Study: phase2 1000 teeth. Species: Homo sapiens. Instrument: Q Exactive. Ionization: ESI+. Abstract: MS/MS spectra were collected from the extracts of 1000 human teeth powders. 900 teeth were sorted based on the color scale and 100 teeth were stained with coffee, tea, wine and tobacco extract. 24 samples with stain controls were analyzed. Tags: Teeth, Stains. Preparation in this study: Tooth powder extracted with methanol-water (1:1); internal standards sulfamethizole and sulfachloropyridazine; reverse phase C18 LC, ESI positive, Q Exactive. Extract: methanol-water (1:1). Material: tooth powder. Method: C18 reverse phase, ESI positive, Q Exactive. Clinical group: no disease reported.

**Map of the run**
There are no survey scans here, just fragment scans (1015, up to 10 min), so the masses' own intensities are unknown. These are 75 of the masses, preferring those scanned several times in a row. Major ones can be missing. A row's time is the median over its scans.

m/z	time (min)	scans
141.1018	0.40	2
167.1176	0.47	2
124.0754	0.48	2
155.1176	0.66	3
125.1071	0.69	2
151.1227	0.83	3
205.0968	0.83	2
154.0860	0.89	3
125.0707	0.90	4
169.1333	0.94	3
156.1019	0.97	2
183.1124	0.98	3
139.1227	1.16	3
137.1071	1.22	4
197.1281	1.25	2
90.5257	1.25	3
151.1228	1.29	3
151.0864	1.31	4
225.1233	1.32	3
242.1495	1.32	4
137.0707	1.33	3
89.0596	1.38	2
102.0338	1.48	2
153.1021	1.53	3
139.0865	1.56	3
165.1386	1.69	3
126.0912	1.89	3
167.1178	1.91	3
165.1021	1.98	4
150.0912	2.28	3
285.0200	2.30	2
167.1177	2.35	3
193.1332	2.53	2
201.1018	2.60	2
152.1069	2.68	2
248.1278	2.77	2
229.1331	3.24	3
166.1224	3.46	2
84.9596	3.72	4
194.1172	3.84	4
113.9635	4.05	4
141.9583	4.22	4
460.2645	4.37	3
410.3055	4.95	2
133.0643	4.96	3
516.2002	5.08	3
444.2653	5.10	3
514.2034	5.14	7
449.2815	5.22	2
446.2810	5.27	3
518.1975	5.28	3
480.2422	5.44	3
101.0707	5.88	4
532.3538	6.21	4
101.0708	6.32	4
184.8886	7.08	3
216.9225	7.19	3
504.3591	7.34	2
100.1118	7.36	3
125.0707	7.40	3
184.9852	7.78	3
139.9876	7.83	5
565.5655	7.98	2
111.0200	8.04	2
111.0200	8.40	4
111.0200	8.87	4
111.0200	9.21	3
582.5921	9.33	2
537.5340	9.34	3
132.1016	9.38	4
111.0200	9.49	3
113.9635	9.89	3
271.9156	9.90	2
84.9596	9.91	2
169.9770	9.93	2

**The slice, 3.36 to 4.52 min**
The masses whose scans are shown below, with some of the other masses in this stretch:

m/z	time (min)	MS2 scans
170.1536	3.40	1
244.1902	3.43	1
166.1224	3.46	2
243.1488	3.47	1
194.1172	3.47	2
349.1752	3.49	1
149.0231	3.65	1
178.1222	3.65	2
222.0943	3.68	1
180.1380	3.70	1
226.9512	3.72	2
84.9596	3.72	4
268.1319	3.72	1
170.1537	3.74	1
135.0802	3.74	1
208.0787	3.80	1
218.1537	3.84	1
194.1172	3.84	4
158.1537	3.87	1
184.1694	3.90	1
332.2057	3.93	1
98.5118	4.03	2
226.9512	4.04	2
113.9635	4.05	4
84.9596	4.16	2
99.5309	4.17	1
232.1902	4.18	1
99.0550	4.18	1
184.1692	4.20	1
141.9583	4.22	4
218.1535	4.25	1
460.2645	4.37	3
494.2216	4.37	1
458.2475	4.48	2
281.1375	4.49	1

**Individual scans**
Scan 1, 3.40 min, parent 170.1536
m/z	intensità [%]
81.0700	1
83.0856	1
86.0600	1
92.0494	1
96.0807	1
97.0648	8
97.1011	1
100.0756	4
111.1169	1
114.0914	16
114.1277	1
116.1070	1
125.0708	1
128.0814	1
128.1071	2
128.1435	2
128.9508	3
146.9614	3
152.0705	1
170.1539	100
Ion C10H20NO+, likely [M+H]+ of C10H19NO; structure open.
Candidates for C10H19NO [M+H]+, with the chance of each:
- N-(2-methylpropyl)hex-2-enamide, CCCC=CC(=O)NCC(C)C, p=0.27
- other, p=0.73
Peak assignments:
- 81.0700: C6H9+ loss of C4H11NO
- 83.0856: C6H11+ loss of C4H9NO
- 97.0648: C6H9O+ loss of C4H11N
- 97.1011: C7H13+ loss of C3H7NO
- 100.0756: C5H10NO+ loss of C5H10
- 111.1169: C8H15+ loss of C2H5NO
- 114.0914: C6H12NO+ loss of C4H8
- 114.1277: C7H16N+ loss of C3H4O
- 128.1071: C7H14NO+ loss of C3H6
- 128.1435: C8H18N+ loss of C2H2O
- 170.1539: C10H20NO+ (precursor)

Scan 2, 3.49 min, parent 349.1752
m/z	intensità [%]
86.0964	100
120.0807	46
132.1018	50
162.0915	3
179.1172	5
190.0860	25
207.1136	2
Ion C18H25N2O5+, likely [M+H]+ of C18H24N2O5; structure open. Likely class: Carboxylic acids and derivatives.
Peak assignments:
- 86.0964: C5H12N+
- 120.0807: C8H10N+
- 132.1018: C6H14NO2+
- 179.1172: C10H15N2O+
- 190.0860: C11H12NO2+

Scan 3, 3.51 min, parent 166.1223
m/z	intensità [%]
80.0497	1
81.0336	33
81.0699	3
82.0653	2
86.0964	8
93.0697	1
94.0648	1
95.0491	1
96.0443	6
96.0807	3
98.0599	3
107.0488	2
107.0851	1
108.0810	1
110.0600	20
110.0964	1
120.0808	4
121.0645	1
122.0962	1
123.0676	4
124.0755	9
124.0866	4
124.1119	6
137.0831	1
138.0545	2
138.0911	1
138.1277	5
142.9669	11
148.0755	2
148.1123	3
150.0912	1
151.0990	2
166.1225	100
The ion is C10H16NO+.
Peak assignments:
- 80.0497: C5H6N+ loss of C5H10O
- 81.0336: C5H5O+ loss of C5H11N
- 81.0699: C6H9+ loss of C4H7NO
- 82.0653: C5H8N+ loss of C5H8O
- 86.0964: C5H12N+ loss of C5H4O
- 96.0443: C5H6NO+ loss of C5H10
- 96.0807: C6H10N+ loss of C4H6O
- 98.0599: C5H8NO+ loss of C5H8
- 107.0488: C7H7O+ loss of C3H9N
- 110.0600: C6H8NO+ loss of C4H8
- 110.0964: C7H12N+ loss of C3H4O
- 120.0808: C8H10N+ loss of C2H6O
- 123.0676: C7H9NO+•
- 124.0755: C7H10NO+ loss of C3H6
- 124.1119: C8H14N+ loss of C2H2O
- 138.1277: C9H16N+ loss of CO
- 148.1123: C10H14N+ loss of H2O
- 166.1225: C10H16NO+ (precursor)

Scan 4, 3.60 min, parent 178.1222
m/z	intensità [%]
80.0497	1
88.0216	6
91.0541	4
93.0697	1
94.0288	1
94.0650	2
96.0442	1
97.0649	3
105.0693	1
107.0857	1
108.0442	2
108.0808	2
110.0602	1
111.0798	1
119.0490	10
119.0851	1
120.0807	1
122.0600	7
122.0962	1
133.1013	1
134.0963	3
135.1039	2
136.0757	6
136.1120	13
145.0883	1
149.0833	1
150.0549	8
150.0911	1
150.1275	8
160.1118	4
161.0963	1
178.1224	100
The ion is C11H16NO+.
Peak assignments:
- 80.0497: C5H6N+ loss of C6H10O
- 91.0541: C7H7+ loss of C4H9NO
- 93.0697: C7H9+ loss of C4H7NO
- 94.0288: C5H4NO+ loss of C6H12
- 94.0650: C6H8N+ loss of C5H8O
- 96.0442: C5H6NO+ loss of C6H10
- 97.0649: C6H9O+ loss of C5H7N
- 105.0693: C8H9+ loss of C3H7NO
- 107.0857: C8H11+ loss of C3H5NO
- 108.0442: C6H6NO+ loss of C5H10
- 108.0808: C7H10N+ loss of C4H6O
- 110.0602: C6H8NO+ loss of C5H8
- 111.0798: C7H11O+ loss of C4H5N
- 119.0490: C8H7O+ loss of C3H9N
- 119.0851: C9H11+ loss of C2H5NO
- 120.0807: C8H10N+ loss of C3H6O
- 122.0600: C7H8NO+ loss of C4H8
- 122.0962: C8H12N+ loss of C3H4O
- 133.1013: C10H13+ loss of CH3NO
- 134.0963: C9H12N+ loss of C2H4O
- 135.1039: C9H13N+•
- 136.0757: C8H10NO+ loss of C3H6
- 136.1120: C9H14N+ loss of C2H2O
- 149.0833: C9H11NO+•
- 150.0911: C9H12NO+ loss of C2H4
- 150.1275: C10H16N+ loss of CO
- 160.1118: C11H14N+ loss of H2O
- 161.0963: C11H13O+ loss of NH3
- 178.1224: C11H16NO+ (precursor)

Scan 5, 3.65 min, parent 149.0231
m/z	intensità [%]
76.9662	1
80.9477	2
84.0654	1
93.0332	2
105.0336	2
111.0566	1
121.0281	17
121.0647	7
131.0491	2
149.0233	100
The ion is C8H5O3+. This scan alone may not settle the call.
Peak assignments:
- 93.0332: C6H5O+ loss of C2O2
- 105.0336: C7H5O+ loss of CO2
- 121.0281: C7H5O2+ loss of CO
- 149.0233: C8H5O3+ (precursor)

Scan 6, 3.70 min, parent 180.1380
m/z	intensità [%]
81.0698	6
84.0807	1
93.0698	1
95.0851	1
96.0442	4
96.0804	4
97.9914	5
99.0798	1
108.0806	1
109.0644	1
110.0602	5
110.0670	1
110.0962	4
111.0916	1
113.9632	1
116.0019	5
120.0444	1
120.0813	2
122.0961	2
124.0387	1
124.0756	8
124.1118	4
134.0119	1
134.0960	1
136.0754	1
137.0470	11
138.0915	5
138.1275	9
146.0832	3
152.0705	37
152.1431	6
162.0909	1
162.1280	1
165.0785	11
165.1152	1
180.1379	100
The ion is C11H18NO+.

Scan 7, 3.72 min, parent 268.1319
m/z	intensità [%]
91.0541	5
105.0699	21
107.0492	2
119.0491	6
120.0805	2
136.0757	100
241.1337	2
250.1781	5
Candidate ion formulas, none certain: C17H18NO2+, score 0.67; C9H22N3O4S+, score 0.08. If right, neutral C17H17NO2, [M+H]+. Assuming C17H18NO2+: assigned product ions: 136.0757 C8H10NO+, 119.0491 C8H7O+, 105.0699 C8H9+, 91.0541 C7H7+. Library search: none.

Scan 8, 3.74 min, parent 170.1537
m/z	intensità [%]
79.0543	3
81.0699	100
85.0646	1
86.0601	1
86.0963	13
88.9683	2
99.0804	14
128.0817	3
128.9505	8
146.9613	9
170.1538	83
The ion is C10H20NO+.
Peak assignments:
- 81.0699: C6H9+ loss of C4H11NO
- 86.0963: C5H12N+ loss of C5H8O
- 99.0804: C6H11O+ loss of C4H9N
- 170.1538: C10H20NO+ (precursor)

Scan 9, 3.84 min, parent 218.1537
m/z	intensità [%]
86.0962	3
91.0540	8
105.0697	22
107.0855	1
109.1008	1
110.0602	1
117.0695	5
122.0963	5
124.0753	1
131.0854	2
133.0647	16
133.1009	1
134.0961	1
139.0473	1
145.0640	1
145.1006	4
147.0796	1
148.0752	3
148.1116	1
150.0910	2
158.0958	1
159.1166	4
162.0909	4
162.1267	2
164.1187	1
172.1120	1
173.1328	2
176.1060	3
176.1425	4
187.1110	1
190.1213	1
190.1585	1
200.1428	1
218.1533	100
The ion is C14H20NO+.
Peak assignments:
- 86.0962: C5H12N+
- 91.0540: C7H7+
- 105.0697: C8H9+
- 117.0695: C9H9+
- 122.0963: C8H12N+ loss of C6H8O
- 131.0854: C10H11+ loss of C4H9NO
- 133.0647: C9H9O+ loss of C5H11N
- 133.1009: C10H13+ loss of C4H7NO
- 134.0961: C9H12N+ loss of C5H8O
- 145.1006: C11H13+ loss of C3H7NO
- 148.0752: C9H10NO+ loss of C5H10
- 150.0910: C9H12NO+ loss of C5H8
- 158.0958: C11H12N+ loss of C3H8O
- 159.1166: C12H15+ loss of C2H5NO
- 162.0909: C10H12NO+ loss of C4H8
- 162.1267: C11H16N+ loss of C3H4O
- 172.1120: C12H14N+ loss of C2H6O
- 173.1328: C13H17+ loss of CH3NO
- 176.1060: C11H14NO+ loss of C3H6
- 176.1425: C12H18N+ loss of C2H2O
- 218.1533: C14H20NO+ (precursor)

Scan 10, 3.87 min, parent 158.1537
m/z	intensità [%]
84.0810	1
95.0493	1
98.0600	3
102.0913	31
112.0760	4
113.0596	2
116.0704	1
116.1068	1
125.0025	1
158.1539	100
Ion C9H20NO+, likely [M+H]+ of C9H19NO; structure open.
Peak assignments:
- 102.0913: C5H12NO+ loss of C4H8
- 158.1539: C9H20NO+ (precursor)

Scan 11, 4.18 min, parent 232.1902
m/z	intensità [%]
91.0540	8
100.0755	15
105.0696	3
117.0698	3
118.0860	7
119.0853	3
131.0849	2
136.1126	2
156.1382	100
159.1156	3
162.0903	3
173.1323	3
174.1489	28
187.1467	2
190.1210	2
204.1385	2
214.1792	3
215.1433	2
The ion is C12H26NO3+.
Peak assignments:
- 91.0540: C7H7+
- 100.0755: C5H10NO+
- 118.0860: C5H12NO2+
- 156.1382: C9H18NO+ loss of C3H8O2
- 174.1489: C9H20NO2+ loss of C3H6O

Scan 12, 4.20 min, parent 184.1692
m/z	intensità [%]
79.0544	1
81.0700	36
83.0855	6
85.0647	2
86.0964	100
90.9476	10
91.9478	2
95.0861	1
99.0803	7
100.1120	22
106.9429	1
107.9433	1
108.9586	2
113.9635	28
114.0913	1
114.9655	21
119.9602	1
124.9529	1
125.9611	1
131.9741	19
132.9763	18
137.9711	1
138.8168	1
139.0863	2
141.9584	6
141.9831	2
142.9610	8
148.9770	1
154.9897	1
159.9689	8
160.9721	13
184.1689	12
The ion is C11H22NO+. May be an in-source fragment.
Peak assignments:
- 81.0700: C6H9+
- 83.0855: C6H11+
- 86.0964: C5H12N+ loss of C6H10O
- 99.0803: C6H11O+ loss of C5H11N
- 100.1120: C6H14N+ loss of C5H8O
- 184.1689: C11H22NO+ (precursor)

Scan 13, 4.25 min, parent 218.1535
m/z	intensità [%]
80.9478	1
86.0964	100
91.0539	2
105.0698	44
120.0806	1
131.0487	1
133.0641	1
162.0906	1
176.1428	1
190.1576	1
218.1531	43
The ion is C14H20NO+.
Peak assignments:
- 86.0964: C5H12N+
- 105.0698: C8H9+
- 218.1531: C14H20NO+ (precursor)

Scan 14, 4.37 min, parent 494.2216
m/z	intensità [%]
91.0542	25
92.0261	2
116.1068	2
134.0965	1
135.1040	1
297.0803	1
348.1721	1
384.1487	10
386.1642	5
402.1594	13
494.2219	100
Fragments with one fitting formula: 116.1068 C6H14NO+, 91.0542 C7H7+. Candidate ion formulas, none certain: C25H38NO5P2+, score 0.11. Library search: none.

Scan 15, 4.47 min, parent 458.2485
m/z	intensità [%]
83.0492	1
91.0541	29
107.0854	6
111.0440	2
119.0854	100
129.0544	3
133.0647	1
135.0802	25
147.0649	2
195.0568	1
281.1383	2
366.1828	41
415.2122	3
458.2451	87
Fragments with one fitting formula: 135.0802 C9H11O+, 119.0854 C9H11+, 107.0854 C8H11+, 91.0541 C7H7+. Formula: undetermined. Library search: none.

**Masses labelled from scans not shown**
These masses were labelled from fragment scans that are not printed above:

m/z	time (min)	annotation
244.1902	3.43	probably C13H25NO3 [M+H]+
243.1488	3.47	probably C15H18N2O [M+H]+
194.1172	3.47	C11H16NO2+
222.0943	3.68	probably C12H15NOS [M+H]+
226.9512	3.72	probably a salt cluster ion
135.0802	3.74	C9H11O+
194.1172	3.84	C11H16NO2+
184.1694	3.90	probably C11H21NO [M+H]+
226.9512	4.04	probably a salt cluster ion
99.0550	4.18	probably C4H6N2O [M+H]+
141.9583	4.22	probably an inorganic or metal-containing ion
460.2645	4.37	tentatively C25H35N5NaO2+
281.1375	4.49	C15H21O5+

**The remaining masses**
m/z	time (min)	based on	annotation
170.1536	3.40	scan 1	probably C10H19NO [M+H]+
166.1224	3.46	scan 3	C10H16NO+
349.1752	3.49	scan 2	probably C18H24N2O5 [M+H]+
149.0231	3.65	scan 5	probably C8H5O3+
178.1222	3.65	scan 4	C11H16NO+
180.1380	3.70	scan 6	probably C11H18NO+
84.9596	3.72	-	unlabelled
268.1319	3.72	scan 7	unlabelled
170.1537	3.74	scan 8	C10H20NO+
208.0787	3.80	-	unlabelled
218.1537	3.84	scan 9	C14H20NO+
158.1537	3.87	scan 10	probably C9H19NO [M+H]+
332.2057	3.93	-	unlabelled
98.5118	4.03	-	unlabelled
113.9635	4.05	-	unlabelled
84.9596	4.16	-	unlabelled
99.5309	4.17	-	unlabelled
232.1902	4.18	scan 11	C12H26NO3+
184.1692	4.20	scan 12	probably C11H22NO+
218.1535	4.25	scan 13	C14H20NO+
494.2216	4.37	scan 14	unlabelled
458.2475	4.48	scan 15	unlabelled